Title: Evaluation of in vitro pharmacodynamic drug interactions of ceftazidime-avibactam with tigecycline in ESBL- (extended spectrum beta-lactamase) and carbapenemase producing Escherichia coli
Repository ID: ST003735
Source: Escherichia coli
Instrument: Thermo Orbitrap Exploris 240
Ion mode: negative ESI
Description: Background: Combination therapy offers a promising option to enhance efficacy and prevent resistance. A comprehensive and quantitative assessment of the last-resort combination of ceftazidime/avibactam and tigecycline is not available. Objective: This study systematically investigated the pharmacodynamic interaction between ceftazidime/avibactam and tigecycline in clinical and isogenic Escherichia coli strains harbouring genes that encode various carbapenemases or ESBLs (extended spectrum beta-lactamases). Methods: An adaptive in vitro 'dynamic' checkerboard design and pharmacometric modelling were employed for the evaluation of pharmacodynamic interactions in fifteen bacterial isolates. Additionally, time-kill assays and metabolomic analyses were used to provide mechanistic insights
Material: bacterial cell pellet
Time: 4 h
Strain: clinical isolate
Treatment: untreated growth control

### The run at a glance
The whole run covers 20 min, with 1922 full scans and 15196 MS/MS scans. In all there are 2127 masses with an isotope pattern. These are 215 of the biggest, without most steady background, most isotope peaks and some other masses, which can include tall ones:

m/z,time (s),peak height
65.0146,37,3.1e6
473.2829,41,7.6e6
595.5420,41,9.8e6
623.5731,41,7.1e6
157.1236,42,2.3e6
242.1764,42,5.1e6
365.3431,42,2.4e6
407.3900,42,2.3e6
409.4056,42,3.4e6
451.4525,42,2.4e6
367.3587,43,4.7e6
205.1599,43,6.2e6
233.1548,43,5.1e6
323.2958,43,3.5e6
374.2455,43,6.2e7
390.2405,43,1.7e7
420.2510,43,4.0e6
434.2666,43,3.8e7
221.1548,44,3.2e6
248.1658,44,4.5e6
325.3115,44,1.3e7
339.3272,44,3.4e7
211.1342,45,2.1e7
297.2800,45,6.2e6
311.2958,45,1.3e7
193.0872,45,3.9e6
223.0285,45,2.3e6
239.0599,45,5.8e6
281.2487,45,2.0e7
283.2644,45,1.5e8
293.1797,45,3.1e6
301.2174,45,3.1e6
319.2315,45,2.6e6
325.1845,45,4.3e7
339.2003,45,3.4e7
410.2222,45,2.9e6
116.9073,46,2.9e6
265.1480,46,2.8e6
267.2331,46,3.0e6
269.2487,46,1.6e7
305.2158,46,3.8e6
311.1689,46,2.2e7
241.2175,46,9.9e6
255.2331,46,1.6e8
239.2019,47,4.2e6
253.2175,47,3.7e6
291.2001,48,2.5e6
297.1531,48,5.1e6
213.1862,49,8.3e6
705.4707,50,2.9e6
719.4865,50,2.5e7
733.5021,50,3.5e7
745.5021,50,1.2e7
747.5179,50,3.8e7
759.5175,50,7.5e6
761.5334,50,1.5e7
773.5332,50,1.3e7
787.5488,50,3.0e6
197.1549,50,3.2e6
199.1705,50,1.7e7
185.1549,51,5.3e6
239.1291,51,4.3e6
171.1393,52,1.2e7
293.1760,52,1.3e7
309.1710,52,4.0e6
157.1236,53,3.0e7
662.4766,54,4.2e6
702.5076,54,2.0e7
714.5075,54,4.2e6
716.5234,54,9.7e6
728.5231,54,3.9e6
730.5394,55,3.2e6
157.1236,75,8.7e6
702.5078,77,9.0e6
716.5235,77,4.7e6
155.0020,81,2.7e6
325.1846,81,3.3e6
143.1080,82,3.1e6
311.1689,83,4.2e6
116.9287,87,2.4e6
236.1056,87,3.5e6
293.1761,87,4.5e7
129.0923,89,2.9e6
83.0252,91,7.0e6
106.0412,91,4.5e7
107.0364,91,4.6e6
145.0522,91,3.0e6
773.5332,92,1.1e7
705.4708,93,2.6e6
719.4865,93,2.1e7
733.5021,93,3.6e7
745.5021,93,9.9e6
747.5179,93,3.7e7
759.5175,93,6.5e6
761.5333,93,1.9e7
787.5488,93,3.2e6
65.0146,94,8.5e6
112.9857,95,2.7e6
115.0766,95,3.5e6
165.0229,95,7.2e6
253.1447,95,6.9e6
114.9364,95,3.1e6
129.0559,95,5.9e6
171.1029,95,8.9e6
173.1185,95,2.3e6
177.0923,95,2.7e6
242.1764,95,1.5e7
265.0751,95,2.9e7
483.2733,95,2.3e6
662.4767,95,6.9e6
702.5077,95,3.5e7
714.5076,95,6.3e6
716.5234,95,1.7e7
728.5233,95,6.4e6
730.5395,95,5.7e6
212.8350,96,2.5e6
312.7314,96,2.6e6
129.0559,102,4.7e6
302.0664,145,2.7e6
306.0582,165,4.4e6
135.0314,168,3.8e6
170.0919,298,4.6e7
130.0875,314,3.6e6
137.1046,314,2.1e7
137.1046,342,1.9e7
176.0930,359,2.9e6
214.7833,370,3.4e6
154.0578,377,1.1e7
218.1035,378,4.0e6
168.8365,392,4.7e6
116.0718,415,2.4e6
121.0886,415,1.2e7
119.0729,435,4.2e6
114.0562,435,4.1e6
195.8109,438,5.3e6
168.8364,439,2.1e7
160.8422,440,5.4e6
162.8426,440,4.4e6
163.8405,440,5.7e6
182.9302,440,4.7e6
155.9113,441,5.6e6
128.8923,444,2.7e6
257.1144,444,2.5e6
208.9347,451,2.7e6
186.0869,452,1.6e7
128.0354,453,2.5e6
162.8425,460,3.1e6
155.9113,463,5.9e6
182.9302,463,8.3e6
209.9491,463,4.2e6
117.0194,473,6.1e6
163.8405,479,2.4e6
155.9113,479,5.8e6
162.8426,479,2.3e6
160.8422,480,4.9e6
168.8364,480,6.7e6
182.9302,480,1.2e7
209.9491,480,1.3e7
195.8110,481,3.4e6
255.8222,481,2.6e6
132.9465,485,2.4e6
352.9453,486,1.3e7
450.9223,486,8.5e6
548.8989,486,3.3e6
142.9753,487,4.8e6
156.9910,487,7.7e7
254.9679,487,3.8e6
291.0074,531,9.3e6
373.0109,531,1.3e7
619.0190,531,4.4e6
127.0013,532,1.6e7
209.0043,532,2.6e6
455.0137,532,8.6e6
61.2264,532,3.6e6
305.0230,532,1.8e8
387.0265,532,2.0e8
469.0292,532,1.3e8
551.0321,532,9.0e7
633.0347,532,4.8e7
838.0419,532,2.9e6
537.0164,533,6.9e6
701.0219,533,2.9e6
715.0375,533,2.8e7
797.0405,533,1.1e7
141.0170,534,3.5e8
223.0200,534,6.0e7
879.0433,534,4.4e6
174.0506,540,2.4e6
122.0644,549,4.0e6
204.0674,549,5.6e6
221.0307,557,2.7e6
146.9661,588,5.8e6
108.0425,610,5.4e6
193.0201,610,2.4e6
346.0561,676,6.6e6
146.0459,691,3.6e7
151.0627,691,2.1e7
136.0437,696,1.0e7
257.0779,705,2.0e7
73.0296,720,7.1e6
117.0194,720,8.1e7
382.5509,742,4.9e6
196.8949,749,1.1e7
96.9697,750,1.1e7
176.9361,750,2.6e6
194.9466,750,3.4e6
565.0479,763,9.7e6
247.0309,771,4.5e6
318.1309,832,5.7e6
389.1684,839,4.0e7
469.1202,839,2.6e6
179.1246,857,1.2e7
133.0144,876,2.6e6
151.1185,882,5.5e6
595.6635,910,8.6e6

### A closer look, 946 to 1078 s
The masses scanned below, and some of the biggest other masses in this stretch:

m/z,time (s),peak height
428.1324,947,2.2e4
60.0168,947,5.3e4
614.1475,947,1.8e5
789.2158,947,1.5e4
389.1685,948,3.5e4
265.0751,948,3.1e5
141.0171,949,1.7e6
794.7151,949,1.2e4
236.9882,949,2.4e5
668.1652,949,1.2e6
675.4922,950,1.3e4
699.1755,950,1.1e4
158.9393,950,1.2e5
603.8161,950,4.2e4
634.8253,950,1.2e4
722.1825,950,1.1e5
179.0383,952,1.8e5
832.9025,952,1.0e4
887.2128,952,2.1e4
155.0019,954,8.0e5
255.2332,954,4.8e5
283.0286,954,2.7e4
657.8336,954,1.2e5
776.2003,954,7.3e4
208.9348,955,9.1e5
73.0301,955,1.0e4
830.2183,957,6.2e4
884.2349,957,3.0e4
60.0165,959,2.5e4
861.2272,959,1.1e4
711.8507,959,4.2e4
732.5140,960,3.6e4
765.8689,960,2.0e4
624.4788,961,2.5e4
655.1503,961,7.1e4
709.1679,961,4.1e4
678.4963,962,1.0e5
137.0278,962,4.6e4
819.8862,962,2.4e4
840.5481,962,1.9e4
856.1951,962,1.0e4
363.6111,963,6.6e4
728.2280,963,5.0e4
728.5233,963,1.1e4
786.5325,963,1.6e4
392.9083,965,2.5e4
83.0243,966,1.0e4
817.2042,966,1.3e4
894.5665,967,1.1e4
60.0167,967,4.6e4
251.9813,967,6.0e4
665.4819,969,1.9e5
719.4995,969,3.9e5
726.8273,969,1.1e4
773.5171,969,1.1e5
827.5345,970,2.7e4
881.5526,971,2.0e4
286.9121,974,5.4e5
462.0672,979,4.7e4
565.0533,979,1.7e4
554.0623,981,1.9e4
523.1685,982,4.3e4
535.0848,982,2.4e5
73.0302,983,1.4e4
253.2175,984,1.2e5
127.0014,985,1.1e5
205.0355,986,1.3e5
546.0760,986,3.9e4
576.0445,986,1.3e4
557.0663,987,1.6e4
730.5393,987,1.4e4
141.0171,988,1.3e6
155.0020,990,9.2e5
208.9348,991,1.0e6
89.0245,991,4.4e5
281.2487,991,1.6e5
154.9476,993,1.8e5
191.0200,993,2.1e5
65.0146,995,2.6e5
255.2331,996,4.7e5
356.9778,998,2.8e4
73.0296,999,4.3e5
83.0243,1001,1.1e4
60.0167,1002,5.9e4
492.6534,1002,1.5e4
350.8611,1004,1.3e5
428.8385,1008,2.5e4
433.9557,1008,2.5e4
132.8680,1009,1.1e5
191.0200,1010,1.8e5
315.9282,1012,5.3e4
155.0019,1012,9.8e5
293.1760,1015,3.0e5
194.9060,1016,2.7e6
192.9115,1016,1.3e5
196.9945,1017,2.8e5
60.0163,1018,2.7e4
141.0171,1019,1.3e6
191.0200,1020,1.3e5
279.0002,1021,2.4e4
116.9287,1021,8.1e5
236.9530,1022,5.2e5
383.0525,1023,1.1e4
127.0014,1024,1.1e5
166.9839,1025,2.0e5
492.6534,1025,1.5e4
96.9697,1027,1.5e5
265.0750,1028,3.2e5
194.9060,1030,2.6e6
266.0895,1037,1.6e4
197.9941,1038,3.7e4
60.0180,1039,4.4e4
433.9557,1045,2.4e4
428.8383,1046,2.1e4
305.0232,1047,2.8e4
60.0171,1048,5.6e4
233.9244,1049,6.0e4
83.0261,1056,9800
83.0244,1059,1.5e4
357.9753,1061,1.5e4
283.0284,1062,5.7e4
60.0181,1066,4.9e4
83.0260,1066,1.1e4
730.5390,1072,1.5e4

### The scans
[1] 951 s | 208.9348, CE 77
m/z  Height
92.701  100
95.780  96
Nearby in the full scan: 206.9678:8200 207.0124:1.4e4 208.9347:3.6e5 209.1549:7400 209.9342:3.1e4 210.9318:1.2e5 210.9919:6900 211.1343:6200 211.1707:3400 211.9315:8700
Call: Ion formula probably C5H3Cl2N2OS-. This scan alone may not settle the call. Much of the strong signal is not assigned to this ion.

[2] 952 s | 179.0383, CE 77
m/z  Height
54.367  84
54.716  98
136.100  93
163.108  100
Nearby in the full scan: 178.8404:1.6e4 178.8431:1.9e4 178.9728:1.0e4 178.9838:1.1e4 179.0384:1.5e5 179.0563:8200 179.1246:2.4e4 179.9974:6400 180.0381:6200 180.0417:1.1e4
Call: Reads as inorganic or metal-containing ion. This scan alone may not settle the call. Estimated probability 0.78.

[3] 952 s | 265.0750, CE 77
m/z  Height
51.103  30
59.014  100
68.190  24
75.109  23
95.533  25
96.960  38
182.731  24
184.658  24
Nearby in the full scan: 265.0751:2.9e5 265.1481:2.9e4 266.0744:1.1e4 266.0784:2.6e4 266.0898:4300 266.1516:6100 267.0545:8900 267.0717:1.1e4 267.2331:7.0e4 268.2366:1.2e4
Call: Ion formula probably C10H17O6S-. Much of the strong signal is not assigned to this ion.

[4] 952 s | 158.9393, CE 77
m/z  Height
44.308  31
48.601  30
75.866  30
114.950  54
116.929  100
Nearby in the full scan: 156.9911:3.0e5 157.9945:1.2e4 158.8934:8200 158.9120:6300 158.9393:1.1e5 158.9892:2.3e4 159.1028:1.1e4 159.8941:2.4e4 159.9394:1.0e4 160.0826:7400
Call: Reads as metal adduct ion. This scan alone may not settle the call. Estimated probability 0.80.

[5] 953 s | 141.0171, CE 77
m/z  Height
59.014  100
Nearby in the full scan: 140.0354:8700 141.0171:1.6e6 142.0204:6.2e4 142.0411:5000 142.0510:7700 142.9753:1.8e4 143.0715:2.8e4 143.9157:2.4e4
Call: Ion formula probably C4H6NaO4-. Another ion of the same compound would help confirm this. Estimated probability 0.84.
Peak assignments:
  59.014 C2H3O2- (loss of C2H3NaO2)

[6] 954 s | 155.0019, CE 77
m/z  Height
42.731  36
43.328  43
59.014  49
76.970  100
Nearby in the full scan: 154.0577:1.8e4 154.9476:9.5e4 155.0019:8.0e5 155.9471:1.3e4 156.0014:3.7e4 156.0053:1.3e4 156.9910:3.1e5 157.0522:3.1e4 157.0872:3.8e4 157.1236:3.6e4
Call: Ion formula probably C3H7O5S-. Estimated probability 0.72.
Peak assignments:
  59.014 C2H3O2- (loss of CH4O3S)
  76.970 CHO2S- (loss of C2H6O3)
Structure candidates, most likely first:
  LLQ, O=S(=O)(O)CC(O)CO as [M-H]- (0.06)
  methyl hydroxymethanesulfinate, COS(=O)CO as [M+HCOO]- (0.04)
  1,2,3-trihydroxypropane-1-sulfinic acid, O=S(O)C(O)C(O)CO as [M-H]- (0.04)
  none of these (0.86)

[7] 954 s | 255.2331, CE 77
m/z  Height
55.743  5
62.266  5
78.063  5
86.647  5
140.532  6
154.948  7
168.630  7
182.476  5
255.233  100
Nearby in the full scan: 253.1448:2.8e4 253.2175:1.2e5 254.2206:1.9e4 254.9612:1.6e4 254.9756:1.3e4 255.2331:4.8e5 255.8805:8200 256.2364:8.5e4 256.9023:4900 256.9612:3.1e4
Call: Ion formula C16H31O2-; adduct and structure open. This scan alone may not settle the call.

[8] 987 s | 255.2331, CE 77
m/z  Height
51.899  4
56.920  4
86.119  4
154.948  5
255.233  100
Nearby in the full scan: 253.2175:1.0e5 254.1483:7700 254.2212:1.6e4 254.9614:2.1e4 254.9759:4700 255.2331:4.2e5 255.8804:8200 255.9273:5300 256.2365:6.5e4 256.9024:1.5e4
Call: Ion formula C16H31O2-; adduct and structure open.

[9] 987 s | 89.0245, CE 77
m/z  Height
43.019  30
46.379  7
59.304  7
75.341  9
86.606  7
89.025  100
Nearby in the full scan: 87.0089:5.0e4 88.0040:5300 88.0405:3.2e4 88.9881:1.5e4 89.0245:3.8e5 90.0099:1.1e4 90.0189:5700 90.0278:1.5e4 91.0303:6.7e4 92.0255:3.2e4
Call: Ion formula C3H5O3-; adduct and structure open. This scan alone may not settle the call. Estimated probability 0.98.
Peak assignments:
  43.019 C2H3O- (loss of CH2O2)
  89.025 C3H5O3- (precursor)

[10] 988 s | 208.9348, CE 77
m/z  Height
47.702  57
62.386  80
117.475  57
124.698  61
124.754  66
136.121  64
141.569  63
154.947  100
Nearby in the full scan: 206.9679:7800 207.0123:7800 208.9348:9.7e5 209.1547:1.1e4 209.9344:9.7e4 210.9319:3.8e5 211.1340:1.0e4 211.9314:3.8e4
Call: Ion formula probably C5H3Cl2N2OS-. This scan alone may not settle the call. Much of the strong signal is not assigned to this ion.

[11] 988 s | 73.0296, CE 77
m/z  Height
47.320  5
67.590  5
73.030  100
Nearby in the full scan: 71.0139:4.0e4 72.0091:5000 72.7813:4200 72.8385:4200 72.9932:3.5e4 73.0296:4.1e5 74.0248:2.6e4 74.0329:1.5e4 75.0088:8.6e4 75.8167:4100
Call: Ion formula probably C3H5O2-. This scan alone may not settle the call.

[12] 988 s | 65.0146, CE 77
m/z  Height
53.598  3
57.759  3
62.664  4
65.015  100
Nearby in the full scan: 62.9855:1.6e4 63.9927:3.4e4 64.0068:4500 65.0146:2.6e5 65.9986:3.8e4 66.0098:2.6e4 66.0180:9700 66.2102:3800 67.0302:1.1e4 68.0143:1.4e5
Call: Ion formula probably C3HN2-. This scan alone may not settle the call.

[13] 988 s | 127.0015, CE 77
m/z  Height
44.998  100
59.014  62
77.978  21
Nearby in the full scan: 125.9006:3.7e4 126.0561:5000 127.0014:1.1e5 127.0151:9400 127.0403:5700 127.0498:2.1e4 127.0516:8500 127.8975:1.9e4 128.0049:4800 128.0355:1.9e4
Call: Reads as salt cluster ion (C3H4O4Na-). This scan alone may not settle the call. Estimated probability 0.95.

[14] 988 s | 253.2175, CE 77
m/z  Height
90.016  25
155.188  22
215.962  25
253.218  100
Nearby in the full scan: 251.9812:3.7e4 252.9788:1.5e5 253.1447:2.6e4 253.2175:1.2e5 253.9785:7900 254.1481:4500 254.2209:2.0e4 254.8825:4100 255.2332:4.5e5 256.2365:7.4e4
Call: Ion formula C16H29O2-; adduct and structure open. The spectrum may be mixed.

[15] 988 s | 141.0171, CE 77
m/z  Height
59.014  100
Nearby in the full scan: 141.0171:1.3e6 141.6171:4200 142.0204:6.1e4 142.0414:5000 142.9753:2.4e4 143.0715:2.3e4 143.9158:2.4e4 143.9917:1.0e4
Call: Ion formula probably C4H6NaO4-. Another ion of the same compound would help confirm this. Estimated probability 0.84.
Peak assignments:
  59.014 C2H3O2- (loss of C2H3NaO2)

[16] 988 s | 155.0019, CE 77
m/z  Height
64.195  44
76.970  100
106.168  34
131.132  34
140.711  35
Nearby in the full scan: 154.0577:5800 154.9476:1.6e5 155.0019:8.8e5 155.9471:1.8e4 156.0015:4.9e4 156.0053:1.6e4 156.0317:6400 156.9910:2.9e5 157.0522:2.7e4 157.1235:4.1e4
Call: Ion formula C3H7O5S-; adduct and structure open. This scan alone may not settle the call.

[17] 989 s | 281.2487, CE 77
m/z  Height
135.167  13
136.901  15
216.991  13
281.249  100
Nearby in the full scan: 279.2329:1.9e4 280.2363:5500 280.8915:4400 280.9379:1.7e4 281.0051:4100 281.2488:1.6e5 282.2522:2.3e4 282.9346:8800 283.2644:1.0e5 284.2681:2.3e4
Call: Ion formula C18H33O2-; adduct and structure open.

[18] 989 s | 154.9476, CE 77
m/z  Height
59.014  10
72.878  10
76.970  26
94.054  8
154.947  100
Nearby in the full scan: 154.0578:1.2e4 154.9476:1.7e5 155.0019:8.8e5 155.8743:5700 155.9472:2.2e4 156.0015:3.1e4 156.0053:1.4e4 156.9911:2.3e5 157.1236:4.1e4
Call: Ion formula C2H3O4S2-; adduct and structure open. This scan alone may not settle the call. Estimated probability 0.91. The spectrum may be mixed.
Peak assignments:
  59.014 C2H3O2- (loss of O2S2)
  76.970 CHO2S- (loss of CH2O2S)
  154.947 C2H3O4S2- (precursor)

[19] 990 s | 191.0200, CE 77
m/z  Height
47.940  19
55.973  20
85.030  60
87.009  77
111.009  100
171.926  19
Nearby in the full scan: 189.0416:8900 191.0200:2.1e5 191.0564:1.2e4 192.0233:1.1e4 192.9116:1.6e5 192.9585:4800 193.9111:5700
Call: Likely Citric acid, O=C(O)CC(O)(CC(=O)O)C(=O)O or a close isomer (C6H8O7, [M-H]-). Estimated probability 0.72. Class: Carboxylic acids and derivatives.
Peak assignments:
  85.030 C4H5O2-
  87.009 C3H3O3-
  111.009 C5H3O3- (loss of CH4O4)
Structure candidates for C6H8O7 [M-H]-, most likely first:
  Citric acid, O=C(O)CC(O)(CC(=O)O)C(=O)O (0.41)
  2-[(3R)-3,5,5-trihydroxy-2-oxooxolan-3-yl]acetic acid, O=C(O)CC1(O)CC(O)(O)OC1=O (0.04)
  2-(dioxiran-3-ylmethyl)-2-hydroxybutanedioic acid, O=C(O)CC(O)(CC1OO1)C(=O)O (0.03)
  none of these (0.52)

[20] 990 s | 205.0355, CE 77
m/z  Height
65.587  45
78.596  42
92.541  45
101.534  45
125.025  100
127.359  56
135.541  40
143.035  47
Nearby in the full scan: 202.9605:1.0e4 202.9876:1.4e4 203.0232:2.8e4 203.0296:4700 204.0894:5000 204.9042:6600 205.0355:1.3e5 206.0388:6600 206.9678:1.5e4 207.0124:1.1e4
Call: C7H9O7-; most likely C7H10O7 as [M-H]-. No structure assigned. Much of the strong signal is not assigned to this ion.

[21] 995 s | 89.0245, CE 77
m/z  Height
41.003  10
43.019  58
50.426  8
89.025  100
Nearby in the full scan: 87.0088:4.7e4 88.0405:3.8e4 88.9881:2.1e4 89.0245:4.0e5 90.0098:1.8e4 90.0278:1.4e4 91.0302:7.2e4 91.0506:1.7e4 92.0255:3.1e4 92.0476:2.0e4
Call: Ion formula C3H5O3-; adduct and structure open. Estimated probability 1.00.
Peak assignments:
  41.003 C2HO- (loss of CH4O2)
  43.019 C2H3O- (loss of CH2O2)
  89.025 C3H5O3- (precursor)

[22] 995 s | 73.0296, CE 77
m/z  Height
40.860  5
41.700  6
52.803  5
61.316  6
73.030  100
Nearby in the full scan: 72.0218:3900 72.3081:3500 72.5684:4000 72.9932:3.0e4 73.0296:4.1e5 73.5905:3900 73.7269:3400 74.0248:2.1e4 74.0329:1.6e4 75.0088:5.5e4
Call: Ion formula C3H5O2-; adduct and structure open. This scan alone may not settle the call.

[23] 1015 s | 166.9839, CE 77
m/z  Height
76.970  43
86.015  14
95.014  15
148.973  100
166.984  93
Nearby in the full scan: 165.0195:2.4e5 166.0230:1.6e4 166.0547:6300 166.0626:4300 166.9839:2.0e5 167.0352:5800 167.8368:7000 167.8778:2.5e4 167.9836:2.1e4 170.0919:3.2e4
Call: Ion formula probably C4H7O3S2-. This scan alone may not settle the call. Estimated probability 0.72.
Peak assignments:
  76.970 CHO2S- (loss of C3H6OS)
  148.973 C4H5O2S2- (loss of H2O)
  166.984 C4H7O3S2- (precursor)

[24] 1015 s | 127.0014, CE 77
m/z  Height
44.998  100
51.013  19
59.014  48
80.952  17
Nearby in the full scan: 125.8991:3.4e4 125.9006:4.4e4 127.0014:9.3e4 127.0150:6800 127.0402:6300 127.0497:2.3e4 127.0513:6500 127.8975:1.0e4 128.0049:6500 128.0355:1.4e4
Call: Reads as salt cluster ion (C3H4O4Na-). This scan alone may not settle the call. Estimated probability 0.95.

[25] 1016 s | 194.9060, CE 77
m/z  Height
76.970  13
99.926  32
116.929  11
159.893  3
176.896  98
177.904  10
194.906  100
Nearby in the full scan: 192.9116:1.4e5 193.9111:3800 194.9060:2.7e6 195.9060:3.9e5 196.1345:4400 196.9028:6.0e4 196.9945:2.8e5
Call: Reads as inorganic or metal-containing ion. Estimated probability 0.80.

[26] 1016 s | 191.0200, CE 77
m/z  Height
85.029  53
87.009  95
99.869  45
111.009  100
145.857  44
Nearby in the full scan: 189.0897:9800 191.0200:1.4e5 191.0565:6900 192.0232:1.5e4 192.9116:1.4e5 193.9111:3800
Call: Tentatively Citric acid, O=C(O)CC(O)(CC(=O)O)C(=O)O or a related isomer (C6H8O7, [M-H]-). Estimated probability 0.63.
Peak assignments:
  85.029 C4H5O2-
  87.009 C3H3O3-
  111.009 C5H3O3- (loss of CH4O4)
Structure candidates for C6H8O7 [M-H]-, most likely first:
  Citric acid, O=C(O)CC(O)(CC(=O)O)C(=O)O (0.48)
  2-(dioxiran-3-ylmethyl)-2-hydroxybutanedioic acid, O=C(O)CC(O)(CC1OO1)C(=O)O (0.12)
  Glucaro-1,4-lactone, O=C1OC(C(O)C(=O)O)C(O)C1O (0.05)
  none of these (0.35)

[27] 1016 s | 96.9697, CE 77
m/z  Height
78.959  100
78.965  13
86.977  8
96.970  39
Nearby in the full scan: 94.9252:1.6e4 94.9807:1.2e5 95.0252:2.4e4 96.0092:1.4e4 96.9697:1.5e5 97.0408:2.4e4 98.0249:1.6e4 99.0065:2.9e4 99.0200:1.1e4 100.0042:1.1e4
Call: Ion formula probably CH2ClO3-. Estimated probability 0.89.
Peak assignments:
  78.959 CClO2- (loss of H2O)
  96.970 CH2ClO3- (precursor)
Structure candidates for CH3ClO3 [M-H]-, most likely first:
  chloromethanetriol, OC(O)(O)Cl (0.28)
  none of these (0.72)

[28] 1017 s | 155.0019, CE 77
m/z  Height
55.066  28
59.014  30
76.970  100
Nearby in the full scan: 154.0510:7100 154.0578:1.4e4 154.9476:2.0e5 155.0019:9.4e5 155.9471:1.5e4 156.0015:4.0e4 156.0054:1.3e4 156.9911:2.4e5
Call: Ion formula probably C3H7O5S-. Estimated probability 0.89.
Peak assignments:
  59.014 C2H3O2- (loss of CH4O3S)
  76.970 CHO2S- (loss of C2H6O3)
Structure candidates for C3H8O5S [M-H]-, most likely first:
  methyl 2,2-dihydroxyethanesulfonate, COS(=O)(=O)CC(O)O (0.14)
  2-hydroxypropan-2-yl hydrogen sulfate, CC(C)(O)OS(=O)(=O)O (0.04)
  none of these (0.82)

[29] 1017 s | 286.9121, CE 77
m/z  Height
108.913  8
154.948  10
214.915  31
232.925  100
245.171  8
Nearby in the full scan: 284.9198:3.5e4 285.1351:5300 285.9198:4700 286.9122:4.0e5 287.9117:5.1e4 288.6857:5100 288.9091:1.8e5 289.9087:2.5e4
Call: Reads as inorganic or metal-containing ion. This scan alone may not settle the call. Estimated probability 0.78.

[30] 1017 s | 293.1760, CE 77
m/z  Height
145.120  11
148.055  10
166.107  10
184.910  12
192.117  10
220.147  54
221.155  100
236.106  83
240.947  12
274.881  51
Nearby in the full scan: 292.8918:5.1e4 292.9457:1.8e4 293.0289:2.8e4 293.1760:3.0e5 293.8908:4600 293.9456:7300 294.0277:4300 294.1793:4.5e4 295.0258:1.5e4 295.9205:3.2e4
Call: Ion formula C17H25O4-; adduct and structure open. This scan alone may not settle the call. Estimated probability 0.98.
Peak assignments:
  220.147 C14H20O2-•
  221.155 C14H21O2- (loss of C3H4O2)
  236.106 C13H16O4-•
Structure candidates for C17H26O4 [M-H]-, most likely first:
  Embelin, CCCCCCCC=CCCc1c(O)c(O)cc(O)c1O (0.36)
  none of these (0.64)

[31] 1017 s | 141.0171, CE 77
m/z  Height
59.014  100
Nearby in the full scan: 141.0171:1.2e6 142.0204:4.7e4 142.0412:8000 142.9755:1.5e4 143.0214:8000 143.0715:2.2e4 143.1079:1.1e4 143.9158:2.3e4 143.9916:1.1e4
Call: Ion formula probably C4H6NaO4-. Another ion of the same compound would help confirm this. Estimated probability 0.82.
Peak assignments:
  59.014 C2H3O2- (loss of C2H3NaO2)

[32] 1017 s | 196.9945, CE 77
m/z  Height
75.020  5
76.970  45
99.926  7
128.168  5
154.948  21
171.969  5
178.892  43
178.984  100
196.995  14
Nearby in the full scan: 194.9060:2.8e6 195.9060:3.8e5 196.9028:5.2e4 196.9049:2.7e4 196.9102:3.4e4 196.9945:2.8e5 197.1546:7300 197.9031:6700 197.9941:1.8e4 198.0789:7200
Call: Reads as inorganic or metal-containing ion. Estimated probability 0.80.

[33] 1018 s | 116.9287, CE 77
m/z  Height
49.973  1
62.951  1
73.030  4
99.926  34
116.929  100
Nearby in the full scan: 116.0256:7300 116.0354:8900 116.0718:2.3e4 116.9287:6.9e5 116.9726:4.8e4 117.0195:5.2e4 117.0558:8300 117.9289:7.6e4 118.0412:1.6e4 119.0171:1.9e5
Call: Reads as inorganic or metal-containing ion. Estimated probability 0.65.

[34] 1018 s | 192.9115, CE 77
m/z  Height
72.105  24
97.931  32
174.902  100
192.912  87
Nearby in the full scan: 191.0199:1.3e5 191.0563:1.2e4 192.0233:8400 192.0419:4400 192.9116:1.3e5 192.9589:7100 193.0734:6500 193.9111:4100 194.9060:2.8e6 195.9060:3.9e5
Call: Reads as inorganic or metal-containing ion. This scan alone may not settle the call. Estimated probability 0.78.

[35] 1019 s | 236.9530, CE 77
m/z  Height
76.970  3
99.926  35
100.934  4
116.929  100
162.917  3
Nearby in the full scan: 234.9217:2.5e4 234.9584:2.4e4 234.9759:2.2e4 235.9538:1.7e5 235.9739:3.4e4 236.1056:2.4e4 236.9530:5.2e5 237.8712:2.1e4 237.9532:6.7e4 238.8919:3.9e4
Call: Reads as inorganic or metal-containing ion. This scan alone may not settle the call. Estimated probability 0.78.

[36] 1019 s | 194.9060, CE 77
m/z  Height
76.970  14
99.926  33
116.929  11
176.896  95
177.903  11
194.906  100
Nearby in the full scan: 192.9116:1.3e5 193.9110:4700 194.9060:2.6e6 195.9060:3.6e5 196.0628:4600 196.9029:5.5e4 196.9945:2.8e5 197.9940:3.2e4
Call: Reads as inorganic or metal-containing ion. Estimated probability 0.80.

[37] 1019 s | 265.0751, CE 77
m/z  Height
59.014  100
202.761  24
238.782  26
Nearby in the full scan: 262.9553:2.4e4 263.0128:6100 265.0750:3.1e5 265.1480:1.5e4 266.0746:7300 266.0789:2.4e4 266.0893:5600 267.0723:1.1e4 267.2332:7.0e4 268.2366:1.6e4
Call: Ion formula probably C10H17O6S-. Estimated probability 0.62.
Peak assignments:
  59.014 C2H3O2-

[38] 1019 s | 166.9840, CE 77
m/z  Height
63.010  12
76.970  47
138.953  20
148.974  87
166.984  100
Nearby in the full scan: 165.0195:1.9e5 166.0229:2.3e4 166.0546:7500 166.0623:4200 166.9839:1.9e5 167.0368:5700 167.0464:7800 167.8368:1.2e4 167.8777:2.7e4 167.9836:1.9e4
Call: Reads as inorganic or metal-containing ion. Estimated probability 0.80.

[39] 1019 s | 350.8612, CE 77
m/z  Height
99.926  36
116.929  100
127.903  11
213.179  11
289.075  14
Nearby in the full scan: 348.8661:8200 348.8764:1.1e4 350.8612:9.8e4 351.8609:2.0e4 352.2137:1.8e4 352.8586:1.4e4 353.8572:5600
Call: Reads as inorganic or metal-containing ion. Estimated probability 0.65.

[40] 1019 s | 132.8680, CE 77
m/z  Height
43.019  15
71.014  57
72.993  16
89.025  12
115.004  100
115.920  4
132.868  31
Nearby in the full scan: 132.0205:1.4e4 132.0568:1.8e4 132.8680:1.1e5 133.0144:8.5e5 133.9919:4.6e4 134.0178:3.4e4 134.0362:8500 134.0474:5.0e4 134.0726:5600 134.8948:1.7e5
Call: Unassigned. The spectrum may be mixed.

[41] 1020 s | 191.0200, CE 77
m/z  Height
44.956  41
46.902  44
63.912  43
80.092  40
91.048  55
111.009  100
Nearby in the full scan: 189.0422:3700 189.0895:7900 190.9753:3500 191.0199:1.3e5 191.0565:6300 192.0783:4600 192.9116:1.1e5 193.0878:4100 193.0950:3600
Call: Tentatively Citric acid, O=C(O)CC(O)(CC(=O)O)C(=O)O (C6H8O7, [M-H]-). Much of the strong signal is not assigned to this ion.

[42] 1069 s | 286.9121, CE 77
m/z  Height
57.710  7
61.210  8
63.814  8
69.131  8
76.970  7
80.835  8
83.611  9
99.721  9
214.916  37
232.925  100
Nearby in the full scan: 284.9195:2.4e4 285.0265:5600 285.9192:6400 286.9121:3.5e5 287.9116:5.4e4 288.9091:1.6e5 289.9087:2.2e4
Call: Reads as inorganic or metal-containing ion. This scan alone may not settle the call. Estimated probability 0.78.

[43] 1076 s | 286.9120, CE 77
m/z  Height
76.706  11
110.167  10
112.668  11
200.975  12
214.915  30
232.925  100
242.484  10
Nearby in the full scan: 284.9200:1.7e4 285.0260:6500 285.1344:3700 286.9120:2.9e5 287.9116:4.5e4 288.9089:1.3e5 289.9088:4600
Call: Reads as inorganic or metal-containing ion. This scan alone may not settle the call. Estimated probability 0.78.

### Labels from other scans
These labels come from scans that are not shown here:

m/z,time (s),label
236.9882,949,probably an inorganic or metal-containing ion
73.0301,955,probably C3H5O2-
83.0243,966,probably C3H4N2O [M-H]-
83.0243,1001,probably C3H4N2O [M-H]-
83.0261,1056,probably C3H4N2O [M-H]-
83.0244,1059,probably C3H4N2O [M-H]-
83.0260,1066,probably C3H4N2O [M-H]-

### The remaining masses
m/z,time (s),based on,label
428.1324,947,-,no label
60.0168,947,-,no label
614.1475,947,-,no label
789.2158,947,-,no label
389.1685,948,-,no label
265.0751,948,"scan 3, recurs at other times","tentatively C10H17O6S- (the spectrum may be mixed) (perhaps background, or a peak's tail)"
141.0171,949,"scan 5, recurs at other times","tentatively C4H6NaO4- (perhaps background, or a peak's tail)"
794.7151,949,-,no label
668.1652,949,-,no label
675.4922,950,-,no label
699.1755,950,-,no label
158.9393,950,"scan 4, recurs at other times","probably a metal adduct ion (perhaps background, or a peak's tail)"
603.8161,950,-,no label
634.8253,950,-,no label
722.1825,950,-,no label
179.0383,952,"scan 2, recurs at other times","probably an inorganic or metal-containing ion (perhaps background, or a peak's tail)"
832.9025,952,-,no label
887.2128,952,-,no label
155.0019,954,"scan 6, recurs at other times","tentatively C3H7O5S- (perhaps background, or a peak's tail)"
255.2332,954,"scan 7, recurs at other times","probably C16H31O2- (perhaps background, or a peak's tail)"
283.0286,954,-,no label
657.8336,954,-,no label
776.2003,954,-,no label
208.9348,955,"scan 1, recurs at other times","tentatively C5H3Cl2N2OS- (the spectrum may be mixed) (perhaps background, or a peak's tail)"
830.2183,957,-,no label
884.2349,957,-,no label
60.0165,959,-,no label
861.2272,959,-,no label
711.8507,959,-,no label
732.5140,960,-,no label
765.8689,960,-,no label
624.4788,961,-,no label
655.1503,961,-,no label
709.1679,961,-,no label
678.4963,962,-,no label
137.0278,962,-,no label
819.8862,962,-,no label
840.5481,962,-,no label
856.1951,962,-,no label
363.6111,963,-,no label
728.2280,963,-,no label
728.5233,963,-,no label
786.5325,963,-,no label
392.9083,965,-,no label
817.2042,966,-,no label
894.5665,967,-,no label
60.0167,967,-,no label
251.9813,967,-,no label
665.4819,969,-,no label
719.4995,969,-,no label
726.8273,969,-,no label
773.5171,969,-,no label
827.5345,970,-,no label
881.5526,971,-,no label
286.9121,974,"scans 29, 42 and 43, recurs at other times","probably an inorganic or metal-containing ion (perhaps background, or a peak's tail)"
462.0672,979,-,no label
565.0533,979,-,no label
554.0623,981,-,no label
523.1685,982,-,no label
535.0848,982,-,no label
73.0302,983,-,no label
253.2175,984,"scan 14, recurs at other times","probably C16H29O2- (the spectrum may be mixed) (perhaps background, or a peak's tail)"
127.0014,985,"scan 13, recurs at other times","probably a salt cluster ion (perhaps background, or a peak's tail)"
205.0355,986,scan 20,probably C7H10O7 [M-H]- (the spectrum may be mixed)
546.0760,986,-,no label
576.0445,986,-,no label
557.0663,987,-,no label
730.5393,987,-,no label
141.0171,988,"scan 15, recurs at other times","tentatively C4H6NaO4- (perhaps background, or a peak's tail)"
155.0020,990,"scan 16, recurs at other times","probably C3H7O5S- (perhaps background, or a peak's tail)"
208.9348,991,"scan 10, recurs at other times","tentatively C5H3Cl2N2OS- (the spectrum may be mixed) (perhaps background, or a peak's tail)"
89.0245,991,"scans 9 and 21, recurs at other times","probably C3H5O3- (perhaps background, or a peak's tail)"
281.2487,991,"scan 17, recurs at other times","probably C18H33O2- (perhaps background, or a peak's tail)"
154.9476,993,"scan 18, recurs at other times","probably C2H3O4S2- (the spectrum may be mixed) (perhaps background, or a peak's tail)"
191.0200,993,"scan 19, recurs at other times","likely Citric acid or an isomer, C6H8O7 [M-H]- (perhaps background, or a peak's tail)"
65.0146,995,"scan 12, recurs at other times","tentatively C3HN2- (perhaps background, or a peak's tail)"
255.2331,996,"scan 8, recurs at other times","probably C16H31O2- (perhaps background, or a peak's tail)"
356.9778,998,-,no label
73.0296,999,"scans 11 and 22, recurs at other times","tentatively C3H5O2- (perhaps background, or a peak's tail)"
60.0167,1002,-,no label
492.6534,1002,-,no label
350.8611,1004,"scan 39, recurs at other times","probably an inorganic or metal-containing ion (perhaps background, or a peak's tail)"
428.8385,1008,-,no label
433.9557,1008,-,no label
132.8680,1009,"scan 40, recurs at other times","no label (perhaps background, or a peak's tail)"
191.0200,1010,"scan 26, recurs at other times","tentatively Citric acid or an isomer, C6H8O7 [M-H]- (perhaps background, or a peak's tail)"
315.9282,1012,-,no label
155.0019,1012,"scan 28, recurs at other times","tentatively C3H7O5S- (perhaps background, or a peak's tail)"
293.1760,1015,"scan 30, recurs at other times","probably C17H25O4- (perhaps background, or a peak's tail)"
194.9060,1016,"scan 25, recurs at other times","probably an inorganic or metal-containing ion (perhaps background, or a peak's tail)"
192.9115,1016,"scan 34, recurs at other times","probably an inorganic or metal-containing ion (perhaps background, or a peak's tail)"
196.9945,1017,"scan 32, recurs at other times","probably an inorganic or metal-containing ion (perhaps background, or a peak's tail)"
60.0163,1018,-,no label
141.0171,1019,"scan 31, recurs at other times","tentatively C4H6NaO4- (perhaps background, or a peak's tail)"
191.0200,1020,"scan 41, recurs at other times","tentatively Citric acid, C6H8O7 [M-H]- (the spectrum may be mixed) (perhaps background, or a peak's tail)"
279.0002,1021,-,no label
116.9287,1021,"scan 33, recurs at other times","probably an inorganic or metal-containing ion (perhaps background, or a peak's tail)"
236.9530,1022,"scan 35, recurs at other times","probably an inorganic or metal-containing ion (perhaps background, or a peak's tail)"
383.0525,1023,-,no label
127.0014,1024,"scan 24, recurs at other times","probably a salt cluster ion (perhaps background, or a peak's tail)"
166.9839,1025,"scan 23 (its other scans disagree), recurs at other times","tentatively C4H7O3S2- (perhaps background, or a peak's tail)"
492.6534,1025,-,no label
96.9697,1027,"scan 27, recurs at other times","tentatively CH2ClO3- (perhaps background, or a peak's tail)"
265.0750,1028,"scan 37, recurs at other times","tentatively C10H17O6S- (perhaps background, or a peak's tail)"
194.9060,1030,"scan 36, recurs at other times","probably an inorganic or metal-containing ion (perhaps background, or a peak's tail)"
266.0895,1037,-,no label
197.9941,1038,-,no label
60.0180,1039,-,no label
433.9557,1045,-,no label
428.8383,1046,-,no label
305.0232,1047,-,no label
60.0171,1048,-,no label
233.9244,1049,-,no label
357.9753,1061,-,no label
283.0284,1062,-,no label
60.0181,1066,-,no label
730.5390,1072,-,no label